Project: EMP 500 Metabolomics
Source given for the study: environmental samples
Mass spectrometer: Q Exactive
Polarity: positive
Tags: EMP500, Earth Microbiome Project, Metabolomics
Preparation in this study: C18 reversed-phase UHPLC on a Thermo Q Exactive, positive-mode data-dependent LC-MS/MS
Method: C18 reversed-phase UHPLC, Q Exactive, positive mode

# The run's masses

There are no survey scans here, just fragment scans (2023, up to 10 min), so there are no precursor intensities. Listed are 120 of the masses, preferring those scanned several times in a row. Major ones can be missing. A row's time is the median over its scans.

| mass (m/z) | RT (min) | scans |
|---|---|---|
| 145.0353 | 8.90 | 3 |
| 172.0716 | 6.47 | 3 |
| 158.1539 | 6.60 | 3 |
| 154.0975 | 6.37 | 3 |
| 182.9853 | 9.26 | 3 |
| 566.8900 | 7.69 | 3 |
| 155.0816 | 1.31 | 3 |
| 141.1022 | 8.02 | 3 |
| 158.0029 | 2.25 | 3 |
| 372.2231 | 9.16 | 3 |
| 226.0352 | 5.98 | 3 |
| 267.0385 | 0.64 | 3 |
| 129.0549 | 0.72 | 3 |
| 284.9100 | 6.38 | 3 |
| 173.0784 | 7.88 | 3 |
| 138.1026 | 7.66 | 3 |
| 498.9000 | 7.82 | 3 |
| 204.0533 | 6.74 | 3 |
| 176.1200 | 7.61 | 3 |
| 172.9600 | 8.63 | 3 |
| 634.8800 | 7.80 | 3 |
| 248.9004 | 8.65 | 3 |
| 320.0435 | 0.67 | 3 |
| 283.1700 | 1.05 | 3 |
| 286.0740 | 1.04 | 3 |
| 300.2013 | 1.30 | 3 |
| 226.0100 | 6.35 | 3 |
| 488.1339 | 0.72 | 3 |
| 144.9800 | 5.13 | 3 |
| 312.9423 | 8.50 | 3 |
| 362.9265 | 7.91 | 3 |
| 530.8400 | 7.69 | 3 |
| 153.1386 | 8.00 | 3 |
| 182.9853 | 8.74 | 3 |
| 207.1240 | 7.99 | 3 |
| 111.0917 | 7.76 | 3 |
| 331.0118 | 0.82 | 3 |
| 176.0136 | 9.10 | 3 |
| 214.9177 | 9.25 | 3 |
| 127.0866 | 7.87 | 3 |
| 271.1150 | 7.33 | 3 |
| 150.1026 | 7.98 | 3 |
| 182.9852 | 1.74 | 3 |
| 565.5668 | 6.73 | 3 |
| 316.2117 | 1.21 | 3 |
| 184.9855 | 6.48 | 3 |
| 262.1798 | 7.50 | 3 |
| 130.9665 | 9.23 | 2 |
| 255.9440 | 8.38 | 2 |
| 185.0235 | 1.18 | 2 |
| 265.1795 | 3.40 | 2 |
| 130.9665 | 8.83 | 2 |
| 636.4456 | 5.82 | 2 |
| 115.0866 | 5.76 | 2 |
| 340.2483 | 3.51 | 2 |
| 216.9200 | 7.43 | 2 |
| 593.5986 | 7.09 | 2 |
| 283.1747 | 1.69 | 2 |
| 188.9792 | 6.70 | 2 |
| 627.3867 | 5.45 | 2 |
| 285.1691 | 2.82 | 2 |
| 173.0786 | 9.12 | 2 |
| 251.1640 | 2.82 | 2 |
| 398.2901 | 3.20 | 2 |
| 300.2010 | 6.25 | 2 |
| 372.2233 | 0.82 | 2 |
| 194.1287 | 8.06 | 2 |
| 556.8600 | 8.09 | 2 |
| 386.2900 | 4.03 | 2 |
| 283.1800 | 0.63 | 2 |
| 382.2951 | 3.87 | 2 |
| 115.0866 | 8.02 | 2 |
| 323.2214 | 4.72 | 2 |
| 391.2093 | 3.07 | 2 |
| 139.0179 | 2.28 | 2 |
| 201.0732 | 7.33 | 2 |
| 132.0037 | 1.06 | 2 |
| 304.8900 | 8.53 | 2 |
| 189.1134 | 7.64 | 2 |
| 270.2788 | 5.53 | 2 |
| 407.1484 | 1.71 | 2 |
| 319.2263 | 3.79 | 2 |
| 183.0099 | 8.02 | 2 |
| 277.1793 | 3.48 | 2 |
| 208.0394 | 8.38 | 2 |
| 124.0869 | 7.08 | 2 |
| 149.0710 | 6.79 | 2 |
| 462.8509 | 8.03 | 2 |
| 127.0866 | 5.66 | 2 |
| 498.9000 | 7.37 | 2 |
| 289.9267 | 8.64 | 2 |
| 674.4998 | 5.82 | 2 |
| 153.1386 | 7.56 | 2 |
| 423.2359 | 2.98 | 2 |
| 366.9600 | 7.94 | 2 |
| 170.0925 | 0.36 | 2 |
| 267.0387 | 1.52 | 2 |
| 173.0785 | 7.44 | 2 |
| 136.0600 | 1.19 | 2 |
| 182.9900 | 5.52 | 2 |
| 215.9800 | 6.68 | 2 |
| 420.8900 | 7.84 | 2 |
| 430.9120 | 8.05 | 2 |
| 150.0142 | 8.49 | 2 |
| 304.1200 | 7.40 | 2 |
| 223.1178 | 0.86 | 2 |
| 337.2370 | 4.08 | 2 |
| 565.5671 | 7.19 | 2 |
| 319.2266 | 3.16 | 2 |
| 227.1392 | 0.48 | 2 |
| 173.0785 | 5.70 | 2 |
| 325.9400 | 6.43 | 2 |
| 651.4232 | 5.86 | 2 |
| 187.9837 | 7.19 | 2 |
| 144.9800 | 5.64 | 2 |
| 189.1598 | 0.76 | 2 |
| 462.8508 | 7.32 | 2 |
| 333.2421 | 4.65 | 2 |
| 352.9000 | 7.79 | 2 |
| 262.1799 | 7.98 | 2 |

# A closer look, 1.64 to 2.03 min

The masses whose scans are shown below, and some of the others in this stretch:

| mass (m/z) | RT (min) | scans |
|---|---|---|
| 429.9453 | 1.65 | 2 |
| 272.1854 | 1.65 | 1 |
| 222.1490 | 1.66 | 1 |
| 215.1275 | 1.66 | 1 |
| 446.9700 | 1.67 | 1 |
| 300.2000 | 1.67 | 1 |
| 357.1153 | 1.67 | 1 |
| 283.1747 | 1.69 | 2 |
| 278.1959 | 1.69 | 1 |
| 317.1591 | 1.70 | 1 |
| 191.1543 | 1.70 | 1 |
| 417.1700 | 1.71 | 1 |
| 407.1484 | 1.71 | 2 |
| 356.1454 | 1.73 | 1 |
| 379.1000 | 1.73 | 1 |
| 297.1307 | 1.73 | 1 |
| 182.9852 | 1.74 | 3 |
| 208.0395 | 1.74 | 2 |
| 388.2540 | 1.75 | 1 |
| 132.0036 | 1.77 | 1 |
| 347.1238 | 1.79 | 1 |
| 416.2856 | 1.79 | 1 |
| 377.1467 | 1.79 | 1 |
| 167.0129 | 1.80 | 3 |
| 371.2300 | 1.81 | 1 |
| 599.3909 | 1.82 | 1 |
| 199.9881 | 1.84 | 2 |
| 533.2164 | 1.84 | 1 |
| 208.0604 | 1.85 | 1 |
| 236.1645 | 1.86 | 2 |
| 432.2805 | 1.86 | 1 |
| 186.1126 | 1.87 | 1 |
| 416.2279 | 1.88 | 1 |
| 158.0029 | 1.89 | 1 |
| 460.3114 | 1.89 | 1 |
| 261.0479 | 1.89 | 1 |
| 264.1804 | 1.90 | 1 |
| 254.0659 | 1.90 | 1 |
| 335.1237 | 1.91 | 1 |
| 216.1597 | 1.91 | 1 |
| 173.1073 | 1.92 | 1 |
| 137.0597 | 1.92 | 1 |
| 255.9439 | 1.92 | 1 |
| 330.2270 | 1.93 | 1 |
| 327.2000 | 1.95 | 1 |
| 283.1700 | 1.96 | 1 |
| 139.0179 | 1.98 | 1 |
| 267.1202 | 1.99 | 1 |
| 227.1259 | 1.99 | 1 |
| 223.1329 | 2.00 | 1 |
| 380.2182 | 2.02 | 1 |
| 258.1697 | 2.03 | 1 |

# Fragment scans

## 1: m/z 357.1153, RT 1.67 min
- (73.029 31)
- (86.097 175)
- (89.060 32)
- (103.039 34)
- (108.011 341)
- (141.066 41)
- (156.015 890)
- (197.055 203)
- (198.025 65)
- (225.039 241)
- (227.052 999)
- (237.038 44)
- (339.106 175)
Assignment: Precursor loses H2O to 339.106. Small ions: 86.097 C5H12N+. Possible markers: 86.097 (leucine or isoleucine immonium). Candidate ion formulas, none certain: C10H22N4O8P+ 0.09. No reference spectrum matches.

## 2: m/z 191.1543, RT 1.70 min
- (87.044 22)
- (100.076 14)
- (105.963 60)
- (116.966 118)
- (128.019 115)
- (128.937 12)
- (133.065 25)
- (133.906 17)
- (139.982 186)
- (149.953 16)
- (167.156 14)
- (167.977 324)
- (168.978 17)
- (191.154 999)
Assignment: Ion formula probably C12H19N2+. This ion alone may not settle the call.

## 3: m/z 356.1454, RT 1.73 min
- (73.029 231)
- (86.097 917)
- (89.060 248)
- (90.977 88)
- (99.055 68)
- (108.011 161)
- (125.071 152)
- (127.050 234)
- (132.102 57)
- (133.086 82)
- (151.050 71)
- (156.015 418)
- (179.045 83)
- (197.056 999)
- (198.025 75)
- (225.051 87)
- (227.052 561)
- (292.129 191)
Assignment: Ion formula probably C15H22N3O7+.
Peak assignments: 73.029: C3H5O2+ | 86.097: C5H12N+ | 89.060: C4H9O2+ | 99.055: C4H7N2O+ | 125.071: C6H9N2O+ | 127.050: C5H7N2O2+ | 132.102: C6H14NO2+ | 133.086: C6H13O3+ | 151.050: C7H7N2O2+ | 156.015: C2H6NO7+ | 179.045: C8H7N2O3+ | 197.056: C8H9N2O4+ | 225.051: C9H9N2O5+ | 292.129: C14H18N3O4+

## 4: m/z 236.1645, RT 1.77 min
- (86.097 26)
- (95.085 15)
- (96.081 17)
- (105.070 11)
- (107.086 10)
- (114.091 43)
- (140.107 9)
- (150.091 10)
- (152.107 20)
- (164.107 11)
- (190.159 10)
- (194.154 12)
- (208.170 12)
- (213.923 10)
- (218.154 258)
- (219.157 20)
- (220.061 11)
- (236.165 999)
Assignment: The ion is C14H22NO2+.
Peak assignments: 86.097: C5H12N+ | 95.085: C7H11+ | 96.081: C6H10N+ | 105.070: C8H9+ | 107.086: C8H11+ | 114.091: C6H12NO+ | 152.107: C9H14NO+ | 164.107: C10H14NO+ | 194.154: C12H20NO+ | 208.170: C13H22NO+ | 218.154: C14H20NO+ | 236.165: precursor

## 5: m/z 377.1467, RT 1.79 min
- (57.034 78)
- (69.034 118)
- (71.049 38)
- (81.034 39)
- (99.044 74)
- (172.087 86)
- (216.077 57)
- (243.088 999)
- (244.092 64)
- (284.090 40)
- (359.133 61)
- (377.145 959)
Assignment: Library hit: Riboflavin; C17H20N4O6; [M+H]+; Cc1cc2nc3c(=O)[nH]c(=O)nc-3n(CC(O)C(O)C(O)CO)c2cc1C.
Peak assignments: 57.034: C3H5O+ | 69.034: C4H5O+ | 71.049: C4H7O+ | 81.034: C5H5O+ | 99.044: C5H7O2+ | 172.087: C10H10N3+ | 216.077: C11H10N3O2+ | 359.133: C17H19N4O5+ | 377.145: precursor

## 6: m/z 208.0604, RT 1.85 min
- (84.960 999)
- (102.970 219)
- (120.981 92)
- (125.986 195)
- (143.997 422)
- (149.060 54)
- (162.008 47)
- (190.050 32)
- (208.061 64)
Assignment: Probably not a sample metabolite as such: calcium adduct ion, CaC4H14N3O4+.

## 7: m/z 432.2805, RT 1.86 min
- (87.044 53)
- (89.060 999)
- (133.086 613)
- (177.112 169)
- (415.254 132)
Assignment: [M+NH4]+ of C18H38O10, probably Nonaethylene glycol, OCCOCCOCCOCCOCCOCCOCCOCCOCCO.
Ranked candidates for C18H38O10 [M+NH4]+: Nonaethylene glycol, OCCOCCOCCOCCOCCOCCOCCOCCOCCO (0.88) | none of these (0.12)
Peak assignments: 87.044: C4H7O2+ | 89.060: C4H9O2+ from *CCOCCO | 133.086: C6H13O3+ from *CCOCCOCCO | 177.112: C8H17O4+ from *CCOCCOCCOCCO | 415.254: C18H39O10+

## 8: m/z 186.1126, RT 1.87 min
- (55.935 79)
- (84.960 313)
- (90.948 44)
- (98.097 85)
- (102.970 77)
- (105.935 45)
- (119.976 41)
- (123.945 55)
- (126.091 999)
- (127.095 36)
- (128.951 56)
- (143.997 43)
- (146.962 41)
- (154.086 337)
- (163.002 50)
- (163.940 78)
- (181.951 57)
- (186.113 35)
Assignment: C9H16NO3+; most likely C9H15NO3 as [M+H]+. No structure assigned.
Ranked candidates for C9H15NO3 [M+H]+: methyl 4-(2-oxopyrrolidin-1-yl)butanoate, COC(=O)CCCN1CCCC1=O (0.24) | none of these (0.76)
Peak assignments: 98.097: C6H12N+ | 126.091: C7H12NO+ | 154.086: C8H12NO2+ | 186.113: precursor

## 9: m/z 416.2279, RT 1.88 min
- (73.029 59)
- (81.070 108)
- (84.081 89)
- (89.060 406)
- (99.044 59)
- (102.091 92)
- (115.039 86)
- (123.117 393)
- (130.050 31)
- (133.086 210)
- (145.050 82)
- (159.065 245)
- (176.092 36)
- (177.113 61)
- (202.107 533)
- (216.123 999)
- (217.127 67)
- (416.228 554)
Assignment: C20H34NO8+; most likely C20H33NO8 as [M+H]+. No structure assigned.
Peak assignments: 73.029: C3H5O2+ | 81.070: C6H9+ | 84.081: C5H10N+ | 89.060: C4H9O2+ | 99.044: C5H7O2+ | 102.091: C5H12NO+ | 115.039: C5H7O3+ | 123.117: C9H15+ | 133.086: C6H13O3+ | 145.050: C6H9O4+ | 159.065: C7H11O4+ | 177.113: C8H17O4+ | 202.107: C9H16NO4+ | 216.123: C10H18NO4+ | 416.228: precursor

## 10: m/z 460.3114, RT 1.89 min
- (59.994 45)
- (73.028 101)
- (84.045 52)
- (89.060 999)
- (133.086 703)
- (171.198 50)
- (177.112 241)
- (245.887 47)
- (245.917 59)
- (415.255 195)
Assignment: [M+NH4]+ of C20H42O10; best candidate, uncertain: PEG-10EO, CCOCCOCCOCCOCCOCCOCCOCCOCCOCCO. Class: Organooxygen compounds.
Ranked candidates for C20H42O10 [M+NH4]+: PEG-10EO, CCOCCOCCOCCOCCOCCOCCOCCOCCOCCO (0.52) | none of these (0.48)
Peak assignments: 73.028: C3H5O2+ | 89.060: C4H9O2+ | 133.086: C6H13O3+ | 177.112: C8H17O4+ | 415.255: C18H39O10+

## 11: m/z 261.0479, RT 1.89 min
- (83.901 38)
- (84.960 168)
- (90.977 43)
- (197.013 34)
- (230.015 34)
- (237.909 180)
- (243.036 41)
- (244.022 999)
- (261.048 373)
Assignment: Precursor loses NH3 to 244.022. Candidate ion formulas, none certain: C16H9N2S+ 0.24; C13H7F2N2O2+ 0.23; C8H13N4O2S2+ 0.17. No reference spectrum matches.

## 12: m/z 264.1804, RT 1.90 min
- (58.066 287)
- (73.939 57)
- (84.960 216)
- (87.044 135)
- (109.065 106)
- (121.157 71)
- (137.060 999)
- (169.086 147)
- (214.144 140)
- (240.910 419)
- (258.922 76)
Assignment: C12H26NO5+; most likely C12H25NO5 as [M+H]+. No structure assigned. A better scan would help confirm this.
Ranked candidates for C12H25NO5 [M+H]+: CCCCCC(NCC(O)C(O)CO)C(=O)OC (in silico) (0.13) | none of these (0.87)
Peak assignments: 58.066: C3H8N+ | 87.044: C4H7O2+ | 109.065: C7H9O+ | 137.060: C8H9O2+ | 169.086: C9H13O3+ | 214.144: C11H20NO3+

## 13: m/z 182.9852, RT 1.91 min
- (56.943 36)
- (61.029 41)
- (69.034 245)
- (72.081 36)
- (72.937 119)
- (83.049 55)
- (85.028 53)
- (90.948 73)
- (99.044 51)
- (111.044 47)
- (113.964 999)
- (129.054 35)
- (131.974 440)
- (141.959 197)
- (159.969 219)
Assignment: Reads as inorganic or metal-containing ion.

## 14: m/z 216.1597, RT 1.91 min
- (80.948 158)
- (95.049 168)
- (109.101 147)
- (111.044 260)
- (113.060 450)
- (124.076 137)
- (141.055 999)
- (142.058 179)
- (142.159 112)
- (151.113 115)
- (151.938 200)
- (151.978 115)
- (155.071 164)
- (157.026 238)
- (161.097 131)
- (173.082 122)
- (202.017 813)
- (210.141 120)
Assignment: Ion formula probably C11H22NO3+. Much of the strong signal is not assigned to this ion.

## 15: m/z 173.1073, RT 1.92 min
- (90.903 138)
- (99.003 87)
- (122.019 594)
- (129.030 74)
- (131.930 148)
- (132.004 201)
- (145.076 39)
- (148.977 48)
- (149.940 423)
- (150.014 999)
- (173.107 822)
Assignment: Ion formula probably C11H13N2+. A better scan would help confirm this. Much of the strong signal is not assigned to this ion.

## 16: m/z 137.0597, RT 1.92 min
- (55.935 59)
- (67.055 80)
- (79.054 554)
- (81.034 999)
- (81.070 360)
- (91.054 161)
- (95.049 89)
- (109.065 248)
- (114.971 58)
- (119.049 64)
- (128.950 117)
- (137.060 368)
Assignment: The ion is C8H9O2+.
Peak assignments: 67.055: C5H7+ | 79.054: C6H7+ | 81.034: C5H5O+ | 81.070: C6H9+ | 91.054: C7H7+ | 95.049: C6H7O+ | 109.065: C7H9O+ | 119.049: C8H7O+ | 137.060: precursor

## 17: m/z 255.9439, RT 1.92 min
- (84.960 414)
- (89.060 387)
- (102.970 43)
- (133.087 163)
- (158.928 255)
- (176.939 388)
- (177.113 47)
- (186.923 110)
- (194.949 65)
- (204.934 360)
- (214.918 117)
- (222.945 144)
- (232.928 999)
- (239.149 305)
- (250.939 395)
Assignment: Reads as inorganic or metal-containing ion.

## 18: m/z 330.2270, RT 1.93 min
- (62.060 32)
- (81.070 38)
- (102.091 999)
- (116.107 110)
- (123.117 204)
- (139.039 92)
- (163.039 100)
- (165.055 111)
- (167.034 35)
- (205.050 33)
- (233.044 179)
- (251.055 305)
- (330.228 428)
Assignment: Ion formula probably C17H32NO5+. A better scan would help confirm this.
Ranked candidates: Arteether, CCOC1OC2OC3(C)CCC4C(C)CCC(C1C)C24OO3 as [M+NH4]+ (0.07) | 2-[(10-methoxy-10-oxodecanoyl)amino]-4-methylpentanoic acid, COC(=O)CCCCCCCCC(=O)NC(CC(C)C)C(=O)O as [M+H]+ (0.03) | none of these (0.90)
Peak assignments: 102.091: C5H12NO+ | 116.107: C6H14NO+ | 123.117: C9H15+ | 139.039: C7H7O3+ | 163.039: C9H7O3+ | 165.055: C9H9O3+ | 330.228: precursor

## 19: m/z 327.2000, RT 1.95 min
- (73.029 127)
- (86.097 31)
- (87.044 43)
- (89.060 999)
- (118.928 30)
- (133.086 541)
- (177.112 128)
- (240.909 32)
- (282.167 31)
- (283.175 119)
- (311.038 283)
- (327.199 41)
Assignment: [M+H]+ of C14H30O8, probably heptaethylene glycol, OCCOCCOCCOCCOCCOCCOCCO.
Ranked candidates for C14H30O8 [M+H]+: heptaethylene glycol, OCCOCCOCCOCCOCCOCCOCCO (0.73) | none of these (0.27)
Peak assignments: 73.029: C3H5O2+ | 87.044: C4H7O2+ | 89.060: C4H9O2+ from *CCOCCO | 133.086: C6H13O3+ from *CCOCCOCCO | 177.112: C8H17O4+ from *CCOCCOCCOCCO | 283.175: C12H27O7+ | 327.199: precursor

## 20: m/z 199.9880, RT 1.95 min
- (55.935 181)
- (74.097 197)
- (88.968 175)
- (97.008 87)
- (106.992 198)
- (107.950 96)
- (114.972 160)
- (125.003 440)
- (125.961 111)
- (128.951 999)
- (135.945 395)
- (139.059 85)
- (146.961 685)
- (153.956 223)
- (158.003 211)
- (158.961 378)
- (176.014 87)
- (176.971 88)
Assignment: Probably not a sample metabolite as such: iron adduct ion, FeC5H8N2O3+.

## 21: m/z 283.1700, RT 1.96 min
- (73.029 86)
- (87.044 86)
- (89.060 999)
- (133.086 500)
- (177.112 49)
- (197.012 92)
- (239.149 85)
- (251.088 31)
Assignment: Small ions: 89.060 C4H9O2+, 87.044 C4H7O2+, 73.029 C3H5O2+. Possible markers: 89.060 (polyethylene glycol unit). No confident formula. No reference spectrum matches.

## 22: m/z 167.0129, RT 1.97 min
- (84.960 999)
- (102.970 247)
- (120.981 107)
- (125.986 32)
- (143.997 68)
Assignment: Reads as inorganic or metal-containing ion.

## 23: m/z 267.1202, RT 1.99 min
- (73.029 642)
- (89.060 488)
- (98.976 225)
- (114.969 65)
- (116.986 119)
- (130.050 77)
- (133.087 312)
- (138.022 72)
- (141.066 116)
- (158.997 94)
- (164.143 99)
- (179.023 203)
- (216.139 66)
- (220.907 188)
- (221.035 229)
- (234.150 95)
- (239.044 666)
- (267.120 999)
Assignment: Ion formula probably C12H20NaO5+. A better scan would help confirm this.

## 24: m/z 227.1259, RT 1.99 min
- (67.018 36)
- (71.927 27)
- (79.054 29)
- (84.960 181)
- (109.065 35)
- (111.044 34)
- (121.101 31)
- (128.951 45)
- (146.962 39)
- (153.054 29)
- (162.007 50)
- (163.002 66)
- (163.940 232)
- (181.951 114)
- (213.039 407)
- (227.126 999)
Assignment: Reads as inorganic or metal-containing ion. A better scan would help confirm this.

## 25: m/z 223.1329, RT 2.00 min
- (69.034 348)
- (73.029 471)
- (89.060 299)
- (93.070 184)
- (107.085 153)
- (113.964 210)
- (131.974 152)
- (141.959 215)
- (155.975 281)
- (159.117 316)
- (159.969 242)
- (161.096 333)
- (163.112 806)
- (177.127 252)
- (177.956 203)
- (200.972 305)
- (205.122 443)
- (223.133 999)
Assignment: The ion is C13H19O3+.
Peak assignments: 69.034: C4H5O+ | 73.029: C3H5O2+ | 93.070: C7H9+ | 107.085: C8H11+ | 159.117: C12H15+ | 161.096: C11H13O+ | 163.112: C11H15O+ | 177.127: C12H17O+ | 205.122: C13H17O2+ | 223.133: precursor

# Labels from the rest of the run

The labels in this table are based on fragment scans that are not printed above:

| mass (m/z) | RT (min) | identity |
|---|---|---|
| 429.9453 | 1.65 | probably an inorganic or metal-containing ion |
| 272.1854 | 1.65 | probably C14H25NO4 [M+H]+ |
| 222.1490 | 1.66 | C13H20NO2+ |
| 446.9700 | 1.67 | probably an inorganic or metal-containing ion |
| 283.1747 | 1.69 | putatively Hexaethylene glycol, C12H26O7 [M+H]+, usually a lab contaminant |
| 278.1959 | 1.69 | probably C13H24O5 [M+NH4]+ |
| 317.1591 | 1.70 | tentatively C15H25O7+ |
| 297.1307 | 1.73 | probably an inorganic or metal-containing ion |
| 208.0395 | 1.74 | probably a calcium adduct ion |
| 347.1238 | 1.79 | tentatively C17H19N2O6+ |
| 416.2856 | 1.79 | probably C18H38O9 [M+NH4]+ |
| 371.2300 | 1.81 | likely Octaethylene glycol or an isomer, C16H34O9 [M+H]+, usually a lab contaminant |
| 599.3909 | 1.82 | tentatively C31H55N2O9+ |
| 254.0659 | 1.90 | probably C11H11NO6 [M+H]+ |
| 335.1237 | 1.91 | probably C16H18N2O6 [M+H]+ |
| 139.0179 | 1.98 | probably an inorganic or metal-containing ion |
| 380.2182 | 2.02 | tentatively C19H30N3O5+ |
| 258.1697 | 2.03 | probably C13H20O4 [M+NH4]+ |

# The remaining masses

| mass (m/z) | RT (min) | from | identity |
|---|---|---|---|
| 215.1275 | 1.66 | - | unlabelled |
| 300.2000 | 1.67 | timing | probably [M+NH4]+ of the molecule that gives 283.1747 (putatively Hexaethylene glycol), usually a lab contaminant |
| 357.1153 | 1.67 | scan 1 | unlabelled |
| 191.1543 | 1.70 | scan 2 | tentatively C12H19N2+ |
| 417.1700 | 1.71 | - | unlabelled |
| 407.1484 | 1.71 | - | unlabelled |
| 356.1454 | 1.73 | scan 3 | tentatively C15H22N3O7+ |
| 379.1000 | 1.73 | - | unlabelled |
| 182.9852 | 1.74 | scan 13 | probably an inorganic or metal-containing ion |
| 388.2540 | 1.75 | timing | probably [M+NH4]+ of the molecule that gives 371.2300 (likely Octaethylene glycol or an isomer), usually a lab contaminant |
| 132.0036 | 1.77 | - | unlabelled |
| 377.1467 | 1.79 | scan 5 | putatively Riboflavin, C17H20N4O6 [M+H]+ |
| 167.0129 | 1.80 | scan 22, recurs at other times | probably an inorganic or metal-containing ion (perhaps background, or a peak's tail) |
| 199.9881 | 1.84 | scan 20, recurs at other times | probably an iron adduct ion (perhaps background, or a peak's tail) |
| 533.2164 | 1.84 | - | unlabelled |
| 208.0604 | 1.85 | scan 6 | probably a calcium adduct ion |
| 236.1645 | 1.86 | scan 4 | C14H22NO2+ |
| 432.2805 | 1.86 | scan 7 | likely Nonaethylene glycol, C18H38O10 [M+NH4]+, usually a lab contaminant |
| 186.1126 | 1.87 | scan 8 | probably C9H15NO3 [M+H]+ |
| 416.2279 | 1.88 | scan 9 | probably C20H33NO8 [M+H]+ |
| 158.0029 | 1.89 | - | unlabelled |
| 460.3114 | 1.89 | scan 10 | tentatively PEG-10EO, C20H42O10 [M+NH4]+, usually a lab contaminant |
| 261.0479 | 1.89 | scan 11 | unlabelled |
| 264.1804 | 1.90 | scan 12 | probably C12H25NO5 [M+H]+ |
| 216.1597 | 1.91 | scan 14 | tentatively C11H22NO3+ (the spectrum may be mixed) |
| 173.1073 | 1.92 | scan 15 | tentatively C11H13N2+ (the spectrum may be mixed) |
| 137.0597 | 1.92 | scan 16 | C8H9O2+ |
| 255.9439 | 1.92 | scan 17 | probably an inorganic or metal-containing ion |
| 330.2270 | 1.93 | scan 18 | tentatively C17H32NO5+ |
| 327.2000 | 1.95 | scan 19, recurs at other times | likely heptaethylene glycol, C14H30O8 [M+H]+, usually a lab contaminant (perhaps background, or a peak's tail) |
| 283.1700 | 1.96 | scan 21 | unlabelled |
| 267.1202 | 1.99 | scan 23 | tentatively C12H20NaO5+ |
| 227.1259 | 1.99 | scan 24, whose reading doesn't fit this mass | unlabelled |
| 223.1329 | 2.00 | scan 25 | C13H19O3+ |

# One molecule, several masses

- At 1.69 min, 2 masses probably come from one molecule, putatively Hexaethylene glycol (C12H26O7), usually a lab contaminant: 283.1747 [M+H]+ and 300.2000 [M+NH4]+.
- At 1.81 min, 2 masses probably come from one molecule, likely Octaethylene glycol or an isomer (C16H34O9), usually a lab contaminant: 371.2300 [M+H]+ and 388.2540 [M+NH4]+.